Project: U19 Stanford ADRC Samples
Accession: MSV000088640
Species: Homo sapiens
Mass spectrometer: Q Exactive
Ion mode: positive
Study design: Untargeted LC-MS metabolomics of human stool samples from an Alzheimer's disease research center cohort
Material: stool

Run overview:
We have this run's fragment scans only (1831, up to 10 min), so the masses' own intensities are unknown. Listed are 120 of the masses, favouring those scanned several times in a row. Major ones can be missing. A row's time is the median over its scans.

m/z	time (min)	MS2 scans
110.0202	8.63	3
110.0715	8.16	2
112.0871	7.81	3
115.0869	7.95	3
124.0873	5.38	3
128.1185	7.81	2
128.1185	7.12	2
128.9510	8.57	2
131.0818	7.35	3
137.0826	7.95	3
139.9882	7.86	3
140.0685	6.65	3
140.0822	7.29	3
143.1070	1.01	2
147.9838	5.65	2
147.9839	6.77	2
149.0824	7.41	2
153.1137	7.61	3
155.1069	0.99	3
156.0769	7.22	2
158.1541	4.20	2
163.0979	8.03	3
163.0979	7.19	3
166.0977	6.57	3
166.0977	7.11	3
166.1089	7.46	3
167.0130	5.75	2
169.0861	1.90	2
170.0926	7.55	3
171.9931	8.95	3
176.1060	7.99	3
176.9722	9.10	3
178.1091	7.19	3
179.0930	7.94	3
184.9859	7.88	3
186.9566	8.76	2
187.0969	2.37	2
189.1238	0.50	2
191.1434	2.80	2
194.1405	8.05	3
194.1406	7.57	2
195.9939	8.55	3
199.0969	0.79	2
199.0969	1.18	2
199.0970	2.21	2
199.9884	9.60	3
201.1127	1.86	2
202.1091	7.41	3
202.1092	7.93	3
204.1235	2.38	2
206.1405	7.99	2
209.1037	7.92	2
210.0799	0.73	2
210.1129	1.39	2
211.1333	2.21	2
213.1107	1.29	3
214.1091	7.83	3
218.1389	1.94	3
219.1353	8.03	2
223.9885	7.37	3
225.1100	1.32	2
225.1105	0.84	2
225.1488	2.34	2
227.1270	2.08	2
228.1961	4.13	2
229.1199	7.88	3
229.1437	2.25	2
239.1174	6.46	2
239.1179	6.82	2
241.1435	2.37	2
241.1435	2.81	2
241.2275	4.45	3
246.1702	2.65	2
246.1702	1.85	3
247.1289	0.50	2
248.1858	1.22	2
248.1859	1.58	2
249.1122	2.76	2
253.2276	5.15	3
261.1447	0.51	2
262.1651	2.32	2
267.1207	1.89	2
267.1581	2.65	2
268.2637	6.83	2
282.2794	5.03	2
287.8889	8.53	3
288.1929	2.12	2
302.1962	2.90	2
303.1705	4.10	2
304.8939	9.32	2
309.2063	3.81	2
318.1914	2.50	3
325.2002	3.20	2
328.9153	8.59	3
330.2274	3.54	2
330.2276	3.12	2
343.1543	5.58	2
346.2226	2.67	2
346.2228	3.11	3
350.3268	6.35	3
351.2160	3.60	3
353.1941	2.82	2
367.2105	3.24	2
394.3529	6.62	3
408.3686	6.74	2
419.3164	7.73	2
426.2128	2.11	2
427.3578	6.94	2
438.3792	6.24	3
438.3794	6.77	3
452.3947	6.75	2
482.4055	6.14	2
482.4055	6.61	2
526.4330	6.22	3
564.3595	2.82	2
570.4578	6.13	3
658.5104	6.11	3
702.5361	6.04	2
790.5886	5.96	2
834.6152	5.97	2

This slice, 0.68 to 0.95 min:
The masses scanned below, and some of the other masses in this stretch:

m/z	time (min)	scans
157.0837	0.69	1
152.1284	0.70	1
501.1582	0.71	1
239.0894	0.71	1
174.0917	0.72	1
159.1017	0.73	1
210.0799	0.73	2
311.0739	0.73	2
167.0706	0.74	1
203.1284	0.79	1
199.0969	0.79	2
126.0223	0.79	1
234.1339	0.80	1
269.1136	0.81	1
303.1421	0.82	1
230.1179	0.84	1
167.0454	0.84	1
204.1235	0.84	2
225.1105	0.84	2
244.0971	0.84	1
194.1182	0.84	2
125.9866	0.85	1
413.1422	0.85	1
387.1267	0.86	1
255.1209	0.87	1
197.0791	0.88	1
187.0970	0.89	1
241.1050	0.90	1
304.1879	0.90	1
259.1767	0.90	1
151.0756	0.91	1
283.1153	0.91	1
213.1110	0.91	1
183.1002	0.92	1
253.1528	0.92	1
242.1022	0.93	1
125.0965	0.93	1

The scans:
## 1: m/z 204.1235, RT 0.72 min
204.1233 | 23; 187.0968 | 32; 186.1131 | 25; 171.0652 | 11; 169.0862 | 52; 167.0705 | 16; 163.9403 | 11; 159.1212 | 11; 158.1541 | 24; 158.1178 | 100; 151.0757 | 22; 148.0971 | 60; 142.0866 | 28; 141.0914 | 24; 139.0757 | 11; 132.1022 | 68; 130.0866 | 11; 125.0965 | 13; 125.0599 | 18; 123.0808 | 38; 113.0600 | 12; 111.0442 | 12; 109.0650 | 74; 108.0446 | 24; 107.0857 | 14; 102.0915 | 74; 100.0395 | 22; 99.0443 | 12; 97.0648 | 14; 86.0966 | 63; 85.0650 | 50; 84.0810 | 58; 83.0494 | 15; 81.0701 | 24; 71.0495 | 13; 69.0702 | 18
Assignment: The ion is C9H18NO4+. Estimated probability 0.99.
Assigned peaks:
69.0702 = C5H9+
71.0495 = C4H7O+
81.0701 = C6H9+
83.0494 = C5H7O+
84.0810 = C5H10N+
85.0650 = C5H9O+
86.0966 = C5H12N+
97.0648 = C6H9O+
99.0443 = C5H7O2+
100.0395 = C4H6NO2+
102.0915 = C5H12NO+
107.0857 = C8H11+
108.0446 = C6H6NO+
109.0650 = C7H9O+
111.0442 = C6H7O2+
113.0600 = C6H9O2+ loss of C3H9NO2
123.0808 = C8H11O+
125.0599 = C7H9O2+
125.0965 = C8H13O+ loss of CH5NO3
130.0866 = C6H12NO2+ loss of C3H6O2
132.1022 = C6H14NO2+ loss of C3H4O2
139.0757 = C8H11O2+
141.0914 = C8H13O2+ loss of CH5NO2
142.0866 = C7H12NO2+ loss of C2H6O2
148.0971 = C6H14NO3+ loss of C3H4O
151.0757 = C9H11O2+ loss of 2 H2O + NH3
158.1178 = C8H16NO2+ loss of CH2O2
169.0862 = C9H13O3+ loss of H2O + NH3
186.1131 = C9H16NO3+ loss of H2O
187.0968 = C9H15O4+ loss of NH3
204.1233 = precursor

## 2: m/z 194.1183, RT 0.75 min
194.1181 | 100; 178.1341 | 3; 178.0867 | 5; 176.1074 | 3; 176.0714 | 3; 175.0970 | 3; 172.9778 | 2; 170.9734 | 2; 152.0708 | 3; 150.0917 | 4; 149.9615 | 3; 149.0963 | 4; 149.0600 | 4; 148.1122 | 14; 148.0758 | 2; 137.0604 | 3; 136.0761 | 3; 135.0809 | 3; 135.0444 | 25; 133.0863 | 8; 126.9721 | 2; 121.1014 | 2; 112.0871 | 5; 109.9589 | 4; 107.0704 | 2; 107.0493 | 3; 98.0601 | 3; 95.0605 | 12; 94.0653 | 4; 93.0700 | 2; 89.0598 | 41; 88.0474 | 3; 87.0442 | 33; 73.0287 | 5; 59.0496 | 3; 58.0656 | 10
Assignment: Best ion formula, uncertain: C11H16NO2+. Estimated probability 0.80.
Assigned peaks:
58.0656 = C3H8N+
59.0496 = C3H7O+
73.0287 = C3H5O2+
87.0442 = C4H7O2+
93.0700 = C7H9+
94.0653 = C6H8N+
98.0601 = C5H8NO+ loss of C6H8O
107.0493 = C7H7O+ loss of C4H9NO
121.1014 = C9H13+ loss of C2H3NO2
135.0444 = C8H7O2+ loss of C3H9N
135.0809 = C9H11O+ loss of C2H5NO
136.0761 = C8H10NO+ loss of C3H6O
137.0604 = C8H9O2+ loss of C3H7N
148.0758 = C9H10NO+ loss of C2H6O
148.1122 = C10H14N+ loss of CH2O2
149.0600 = C9H9O2+ loss of C2H7N
149.0963 = C10H13O+ loss of CH3NO
150.0917 = C9H12NO+ loss of C2H4O
152.0708 = C8H10NO2+ loss of C3H6
176.1074 = C11H14NO+ loss of H2O
178.0867 = C10H12NO2+ loss of CH4
194.1181 = precursor

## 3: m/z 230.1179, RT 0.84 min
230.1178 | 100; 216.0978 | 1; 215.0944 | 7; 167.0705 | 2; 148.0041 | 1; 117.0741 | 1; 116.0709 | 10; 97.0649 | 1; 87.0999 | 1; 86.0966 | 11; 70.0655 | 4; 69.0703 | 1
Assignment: Ion C14H16NO2+, likely [M+H]+ of C14H15NO2; structure open. Estimated probability 0.94.
Assigned peaks:
69.0703 = C5H9+
70.0655 = C4H8N+
97.0649 = C6H9O+
116.0709 = C5H10NO2+
215.0944 = C13H13NO2+•
230.1178 = precursor
Possible structures for C14H15NO2 [M+H]+ (probability):
5-methoxy-2,3,4,10-tetrahydro-1H-acridin-9-one, COc1cccc2c(=O)c3c([nH]c12)CCCC3, p=0.11
6-methoxy-2,4-dimethyl-2,3-dihydrofuro[3,2-c]quinoline, COc1cccc2c3c(c(C)nc12)CC(C)O3, p=0.06
not listed, p=0.83

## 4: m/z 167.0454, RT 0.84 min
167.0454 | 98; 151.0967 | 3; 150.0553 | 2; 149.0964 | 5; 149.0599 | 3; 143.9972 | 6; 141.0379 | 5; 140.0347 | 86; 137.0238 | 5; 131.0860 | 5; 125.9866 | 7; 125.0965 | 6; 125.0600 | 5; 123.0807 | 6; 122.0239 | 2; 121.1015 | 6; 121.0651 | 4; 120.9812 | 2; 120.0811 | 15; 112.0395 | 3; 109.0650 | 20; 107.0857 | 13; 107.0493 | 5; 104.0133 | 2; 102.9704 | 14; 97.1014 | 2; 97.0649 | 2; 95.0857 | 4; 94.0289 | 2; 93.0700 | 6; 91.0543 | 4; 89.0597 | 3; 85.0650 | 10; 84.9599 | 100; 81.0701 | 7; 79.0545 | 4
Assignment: Ion C7H7N2O3+, likely [M+H]+ of C7H6N2O3; structure open.

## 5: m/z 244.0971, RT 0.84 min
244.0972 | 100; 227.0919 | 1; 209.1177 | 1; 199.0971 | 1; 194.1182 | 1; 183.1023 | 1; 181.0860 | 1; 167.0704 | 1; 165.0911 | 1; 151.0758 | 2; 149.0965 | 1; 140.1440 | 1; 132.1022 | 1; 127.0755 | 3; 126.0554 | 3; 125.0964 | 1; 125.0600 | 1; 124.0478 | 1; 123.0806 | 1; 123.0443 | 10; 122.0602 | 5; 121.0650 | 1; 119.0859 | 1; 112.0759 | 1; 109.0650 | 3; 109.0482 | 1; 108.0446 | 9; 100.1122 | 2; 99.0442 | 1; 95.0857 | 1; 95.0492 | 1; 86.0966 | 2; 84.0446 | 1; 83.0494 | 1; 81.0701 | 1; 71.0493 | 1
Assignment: Best ion formula, uncertain: C14H14NO3+. Estimated probability 0.85.
Assigned peaks:
71.0493 = C4H7O+
81.0701 = C6H9+
83.0494 = C5H7O+
84.0446 = C4H6NO+
95.0492 = C6H7O+
99.0442 = C5H7O2+
108.0446 = C6H6NO+
109.0650 = C7H9O+
112.0759 = C6H10NO+
119.0859 = C9H11+
121.0650 = C8H9O+
122.0602 = C7H8NO+
123.0443 = C7H7O2+
123.0806 = C8H11O+
125.0600 = C7H9O2+
126.0554 = C6H8NO2+
151.0758 = C9H11O2+ loss of C5H3NO
167.0704 = C9H11O3+ loss of C5H3N
244.0972 = precursor
Possible structures for C14H13NO3 [M+H]+ (probability):
4-{(E)-[(2-methoxyphenyl)imino]methyl}benzene-1,3-diol, COc1ccccc1N=Cc1ccc(O)cc1O, p=0.14
N-[(3,4-dihydroxyphenyl)methyl]benzamide, O=C(NCc1ccc(O)c(O)c1)c1ccccc1, p=0.06
2-[(2-hydroxyphenyl)methylideneamino]-6-methoxyphenol, COc1cccc(N=Cc2ccccc2O)c1O, p=0.05
3-[(2-methoxyphenyl)iminomethyl]benzene-1,2-diol, COc1ccccc1N=Cc1cccc(O)c1O, p=0.05
not listed, p=0.70

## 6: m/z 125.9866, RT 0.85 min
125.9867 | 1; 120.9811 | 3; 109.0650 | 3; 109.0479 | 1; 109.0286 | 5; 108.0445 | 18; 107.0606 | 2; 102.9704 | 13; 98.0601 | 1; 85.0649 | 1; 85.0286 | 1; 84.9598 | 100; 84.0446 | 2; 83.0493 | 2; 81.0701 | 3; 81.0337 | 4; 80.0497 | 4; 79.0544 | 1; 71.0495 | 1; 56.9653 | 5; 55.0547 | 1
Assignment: Probably not a sample metabolite as such: calcium adduct ion, CaC3H4NO2+. Estimated probability 0.65.

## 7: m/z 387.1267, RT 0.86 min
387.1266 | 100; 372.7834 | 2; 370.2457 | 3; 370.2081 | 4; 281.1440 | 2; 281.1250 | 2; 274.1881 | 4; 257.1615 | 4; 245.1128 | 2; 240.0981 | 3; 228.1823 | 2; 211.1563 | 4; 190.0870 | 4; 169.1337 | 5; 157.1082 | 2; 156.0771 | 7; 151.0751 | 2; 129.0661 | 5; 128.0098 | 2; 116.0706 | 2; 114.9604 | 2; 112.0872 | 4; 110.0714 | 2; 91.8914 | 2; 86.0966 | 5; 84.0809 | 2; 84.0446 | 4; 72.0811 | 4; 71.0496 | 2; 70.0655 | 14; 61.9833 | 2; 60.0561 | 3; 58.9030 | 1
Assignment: By mass alone: 169.1337 C9H17N2O+, 157.1082 C6H13N4O+, 156.0771 C6H10N3O2+, 129.0661 C5H9N2O2+, 116.0706 C5H10NO2+, 112.0872 C5H10N3+, 110.0714 C5H8N3+, 86.0966 C5H12N+, 84.0809 C5H10N+, 84.0446 C4H6NO+, 72.0811 C4H10N+, 71.0496 C4H7O+, 70.0655 C4H8N+.

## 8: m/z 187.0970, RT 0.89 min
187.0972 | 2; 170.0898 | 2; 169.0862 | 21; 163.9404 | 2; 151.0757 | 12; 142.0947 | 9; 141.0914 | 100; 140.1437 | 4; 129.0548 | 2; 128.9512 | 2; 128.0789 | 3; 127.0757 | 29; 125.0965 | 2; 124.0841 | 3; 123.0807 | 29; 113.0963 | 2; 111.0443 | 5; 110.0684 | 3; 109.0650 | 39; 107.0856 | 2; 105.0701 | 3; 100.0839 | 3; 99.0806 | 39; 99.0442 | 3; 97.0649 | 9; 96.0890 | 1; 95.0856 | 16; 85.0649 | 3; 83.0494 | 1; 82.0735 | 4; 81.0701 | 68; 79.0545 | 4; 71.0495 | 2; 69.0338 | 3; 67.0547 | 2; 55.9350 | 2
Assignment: Ion C9H15O4+, likely [M+H]+ of C9H14O4; structure open. Estimated probability 0.96.
Assigned peaks:
79.0545 = C6H7+
81.0701 = C6H9+
95.0856 = C7H11+ loss of C2H4O4
97.0649 = C6H9O+ loss of C3H6O3
99.0806 = C6H11O+ loss of C3H4O3
109.0650 = C7H9O+ loss of C2H6O3
111.0443 = C6H7O2+ loss of C3H8O2
123.0807 = C8H11O+ loss of CH2O2 + H2O
127.0757 = C7H11O2+ loss of C2H4O2
141.0914 = C8H13O2+ loss of CH2O2
151.0757 = C9H11O2+ loss of 2 H2O
169.0862 = C9H13O3+ loss of H2O
187.0972 = precursor

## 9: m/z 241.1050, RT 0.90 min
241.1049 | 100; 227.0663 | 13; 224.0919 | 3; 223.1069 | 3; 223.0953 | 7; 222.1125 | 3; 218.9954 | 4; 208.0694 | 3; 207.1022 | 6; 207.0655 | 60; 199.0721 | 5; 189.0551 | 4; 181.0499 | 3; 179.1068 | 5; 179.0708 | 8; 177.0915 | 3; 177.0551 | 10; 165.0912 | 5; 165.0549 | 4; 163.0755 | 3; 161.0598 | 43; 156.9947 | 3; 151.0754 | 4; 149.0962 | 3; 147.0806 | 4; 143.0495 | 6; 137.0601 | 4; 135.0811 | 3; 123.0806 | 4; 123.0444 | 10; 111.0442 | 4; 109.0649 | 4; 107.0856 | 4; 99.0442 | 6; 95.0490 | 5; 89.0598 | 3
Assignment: Neutral losses: H2O to 223.0953. By mass alone: 99.0442 C5H7O2+, 95.0490 C6H7O+, 89.0598 C4H9O2+.

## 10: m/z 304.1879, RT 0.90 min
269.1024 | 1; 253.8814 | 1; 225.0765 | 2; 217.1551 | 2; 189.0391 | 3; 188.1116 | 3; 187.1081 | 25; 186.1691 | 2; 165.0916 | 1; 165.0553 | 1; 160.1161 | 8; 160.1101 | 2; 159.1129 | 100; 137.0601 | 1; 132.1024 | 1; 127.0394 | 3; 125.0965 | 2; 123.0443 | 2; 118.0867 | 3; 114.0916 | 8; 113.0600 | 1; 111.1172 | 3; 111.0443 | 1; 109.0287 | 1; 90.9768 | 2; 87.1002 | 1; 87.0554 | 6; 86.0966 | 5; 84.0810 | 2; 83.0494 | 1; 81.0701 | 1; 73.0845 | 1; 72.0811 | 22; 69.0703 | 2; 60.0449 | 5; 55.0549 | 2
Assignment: Tentatively Ser-Val-Val, CC(C)C(NC(=O)C(NC(=O)C(N)CO)C(C)C)C(=O)O or a related isomer (C13H25N3O5, [M+H]+). Estimated probability 0.65.
Assigned peaks:
60.0449 = C2H6NO+
72.0811 = C4H10N+
86.0966 = C5H12N+
87.0554 = C3H7N2O+
114.0916 = C6H12NO+
159.1129 = C7H15N2O2+
187.1081 = C8H15N2O3+

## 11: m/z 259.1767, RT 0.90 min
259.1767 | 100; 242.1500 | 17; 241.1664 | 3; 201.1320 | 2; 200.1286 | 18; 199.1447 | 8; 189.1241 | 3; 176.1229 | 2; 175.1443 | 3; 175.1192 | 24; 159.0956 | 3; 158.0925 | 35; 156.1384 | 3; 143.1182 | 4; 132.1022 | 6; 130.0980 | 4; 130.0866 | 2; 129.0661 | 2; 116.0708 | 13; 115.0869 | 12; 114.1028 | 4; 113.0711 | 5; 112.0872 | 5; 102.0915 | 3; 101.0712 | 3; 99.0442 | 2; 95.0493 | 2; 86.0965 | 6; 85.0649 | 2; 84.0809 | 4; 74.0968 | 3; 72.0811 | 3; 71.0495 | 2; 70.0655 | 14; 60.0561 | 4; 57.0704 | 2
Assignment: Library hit: Arg-C5:0; C11H22N4O3; [M+H]+; CCCCC(=O)NC(CCCNC(=N)N)C(=O)O.
Assigned peaks:
57.0704 = C4H9+ (piece *CCCC)
70.0655 = C4H8N+
71.0495 = C4H7O+
72.0811 = C4H10N+
85.0649 = C5H9O+ (piece *C(=O)CCCC)
86.0965 = C5H12N+
102.0915 = C5H12NO+ (piece *NC(=O)CCCC)
112.0872 = C5H10N3+
113.0711 = C5H9N2O+
114.1028 = C5H12N3+
115.0869 = C5H11N2O+
116.0708 = C5H10NO2+
130.0980 = C5H12N3O+
156.1384 = C9H18NO+
158.0925 = C6H12N3O2+ (piece *C(CCCNC(=N)N)C(=O)O)
175.1192 = C6H15N4O2+ (piece *NC(CCCNC(=N)N)C(=O)O)
199.1447 = C10H19N2O2+ loss of CH4N2O
200.1286 = C10H18NO3+ (piece *CCCC(NC(=O)CCCC)C(=O)O)
241.1664 = C11H21N4O2+ loss of H2O
242.1500 = C11H20N3O3+ loss of NH3
259.1767 = precursor

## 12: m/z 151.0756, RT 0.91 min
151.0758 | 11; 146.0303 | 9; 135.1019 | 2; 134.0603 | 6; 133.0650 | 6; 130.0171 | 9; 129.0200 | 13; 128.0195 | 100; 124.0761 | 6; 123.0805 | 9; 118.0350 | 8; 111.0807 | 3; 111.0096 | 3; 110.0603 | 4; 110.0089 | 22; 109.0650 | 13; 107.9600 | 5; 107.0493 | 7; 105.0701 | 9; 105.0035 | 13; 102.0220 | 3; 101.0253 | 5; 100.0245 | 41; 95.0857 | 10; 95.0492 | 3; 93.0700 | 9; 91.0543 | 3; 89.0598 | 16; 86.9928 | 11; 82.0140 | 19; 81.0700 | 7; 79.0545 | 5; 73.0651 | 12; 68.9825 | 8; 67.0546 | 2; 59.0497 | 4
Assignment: Ion C9H11O2+, likely [M+H]+ of C9H10O2; structure open. Much of the strong signal is not assigned to this ion.

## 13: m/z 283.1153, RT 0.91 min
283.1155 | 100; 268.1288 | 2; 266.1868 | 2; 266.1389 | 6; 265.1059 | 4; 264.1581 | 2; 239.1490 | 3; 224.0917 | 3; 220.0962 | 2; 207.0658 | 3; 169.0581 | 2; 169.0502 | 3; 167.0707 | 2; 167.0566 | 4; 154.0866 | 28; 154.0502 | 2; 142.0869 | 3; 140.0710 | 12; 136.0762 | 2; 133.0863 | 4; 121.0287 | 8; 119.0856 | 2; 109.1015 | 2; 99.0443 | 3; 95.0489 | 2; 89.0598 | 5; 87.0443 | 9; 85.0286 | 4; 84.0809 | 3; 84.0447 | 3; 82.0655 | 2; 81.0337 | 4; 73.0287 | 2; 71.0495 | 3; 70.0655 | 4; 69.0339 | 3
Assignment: Ranked ion formulas (unconfirmed): C10H15N6O4+ 0.89. The first would be C10H14N6O4 as [M+H]+. Assuming C10H15N6O4+: fragments: 167.0566 C6H7N4O2+, 154.0502 C7H8NO3+, 142.0869 C7H12NO2+, 140.0710 C7H10NO2+, 133.0863 C6H13O3+, 99.0443 C5H7O2+, 95.0489 C6H7O+, 89.0598 C4H9O2+, 87.0443 C4H7O2+, 85.0286 C4H5O2+, 84.0809 C5H10N+, 84.0447 C4H6NO+, 82.0655 C5H8N+, 81.0337 C5H5O+, 73.0287 C3H5O2+, 71.0495 C4H7O+, 70.0655 C4H8N+, 69.0339 C4H5O+. Neutral losses: H2O to 265.1059.

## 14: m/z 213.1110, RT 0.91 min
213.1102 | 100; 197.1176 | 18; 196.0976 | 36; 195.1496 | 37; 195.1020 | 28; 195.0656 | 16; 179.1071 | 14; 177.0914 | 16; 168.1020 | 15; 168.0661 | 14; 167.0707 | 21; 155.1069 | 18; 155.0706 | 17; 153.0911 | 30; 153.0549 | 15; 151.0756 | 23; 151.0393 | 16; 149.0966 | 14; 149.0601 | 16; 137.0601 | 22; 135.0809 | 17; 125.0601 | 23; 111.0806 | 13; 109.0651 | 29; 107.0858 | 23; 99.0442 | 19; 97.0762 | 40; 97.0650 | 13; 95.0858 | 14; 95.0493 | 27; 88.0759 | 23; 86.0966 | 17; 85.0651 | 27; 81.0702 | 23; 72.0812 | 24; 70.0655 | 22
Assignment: Neutral losses: C2H4O2 to 153.0911. By mass alone: 168.0661 C8H10NO3+, 167.0707 C9H11O3+, 155.1069 C9H15O2+, 155.0706 C8H11O3+, 153.0549 C8H9O3+, 149.0966 C10H13O+, 137.0601 C8H9O2+, 135.0809 C9H11O+, 125.0601 C7H9O2+, 111.0806 C7H11O+, 109.0651 C7H9O+, 107.0858 C8H11+, 99.0442 C5H7O2+, 97.0762 C5H9N2+, 97.0650 C6H9O+, 95.0858 C7H11+, 95.0493 C6H7O+, 88.0759 C4H10NO+, 85.0651 C5H9O+, 81.0702 C6H9+, 72.0812 C4H10N+, 70.0655 C4H8N+.

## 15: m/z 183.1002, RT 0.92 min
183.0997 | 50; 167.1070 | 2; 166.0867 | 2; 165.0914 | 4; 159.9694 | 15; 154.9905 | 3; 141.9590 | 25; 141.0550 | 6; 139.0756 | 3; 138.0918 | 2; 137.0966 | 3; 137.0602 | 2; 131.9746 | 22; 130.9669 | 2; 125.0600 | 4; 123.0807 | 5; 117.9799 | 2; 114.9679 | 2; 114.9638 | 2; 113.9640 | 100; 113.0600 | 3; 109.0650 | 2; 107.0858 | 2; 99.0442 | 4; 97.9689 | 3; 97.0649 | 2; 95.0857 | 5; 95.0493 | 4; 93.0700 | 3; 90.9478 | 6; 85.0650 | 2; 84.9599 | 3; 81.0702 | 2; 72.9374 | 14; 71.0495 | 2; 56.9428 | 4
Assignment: Reads as inorganic or metal-containing ion. This scan alone may not settle the call. Estimated probability 0.75.

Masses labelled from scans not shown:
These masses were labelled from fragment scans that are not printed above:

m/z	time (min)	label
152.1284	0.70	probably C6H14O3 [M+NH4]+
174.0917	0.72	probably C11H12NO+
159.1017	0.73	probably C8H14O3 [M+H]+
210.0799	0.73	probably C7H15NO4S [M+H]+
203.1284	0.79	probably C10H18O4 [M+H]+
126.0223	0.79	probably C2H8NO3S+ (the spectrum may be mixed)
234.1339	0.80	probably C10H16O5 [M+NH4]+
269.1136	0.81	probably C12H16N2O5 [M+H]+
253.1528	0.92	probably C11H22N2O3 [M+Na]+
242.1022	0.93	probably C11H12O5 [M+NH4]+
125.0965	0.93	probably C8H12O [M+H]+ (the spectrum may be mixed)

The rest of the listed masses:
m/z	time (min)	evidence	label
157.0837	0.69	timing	probably [M+Na]+ of the molecule that gives 152.1284 (C6H14O3)
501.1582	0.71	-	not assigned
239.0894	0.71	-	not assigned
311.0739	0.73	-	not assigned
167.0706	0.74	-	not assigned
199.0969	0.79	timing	probably [M+H-H2O]+ of the molecule that gives 234.1339 (C10H16O5)
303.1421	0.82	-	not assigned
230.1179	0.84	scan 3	probably C14H15NO2 [M+H]+
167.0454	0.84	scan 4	probably C7H6N2O3 [M+H]+
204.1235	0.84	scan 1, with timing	probably [M+NH4]+ of the molecule that gives 187.0970 (C9H14O4)
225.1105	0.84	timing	probably [M+Na]+ of the molecule that gives 203.1284 (C10H18O4)
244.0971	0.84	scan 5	tentatively C14H14NO3+
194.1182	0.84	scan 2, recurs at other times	tentatively C11H16NO2+ (perhaps background, or a peak's tail)
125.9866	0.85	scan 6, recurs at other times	probably a calcium adduct ion (perhaps background, or a peak's tail)
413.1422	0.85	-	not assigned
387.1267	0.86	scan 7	not assigned
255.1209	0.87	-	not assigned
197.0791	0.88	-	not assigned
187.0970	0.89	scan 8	probably C9H14O4 [M+H]+
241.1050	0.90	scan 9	not assigned
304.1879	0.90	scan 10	tentatively Ser-Val-Val or an isomer, C13H25N3O5 [M+H]+
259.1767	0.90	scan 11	putatively Arg-C5:0, C11H22N4O3 [M+H]+
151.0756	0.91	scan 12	probably C9H10O2 [M+H]+ (the spectrum may be mixed)
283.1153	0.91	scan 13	not assigned
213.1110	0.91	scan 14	not assigned
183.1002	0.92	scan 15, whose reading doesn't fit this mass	not assigned

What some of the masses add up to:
- At 0.70 min, 2 masses probably come from one molecule, C6H14O3: 152.1284 [M+NH4]+ and 157.0837 [M+Na]+.
- At 0.79 min, 2 masses probably come from one molecule, C10H18O4: 203.1284 [M+H]+ and 225.1105 [M+Na]+.
- At 0.80 min, 2 masses probably come from one molecule, C10H16O5: 234.1339 [M+NH4]+ and 199.0969 [M+H-H2O]+.
- At 0.89 min, 2 masses probably come from one molecule, C9H14O4: 187.0970 [M+H]+ and 204.1235 [M+NH4]+.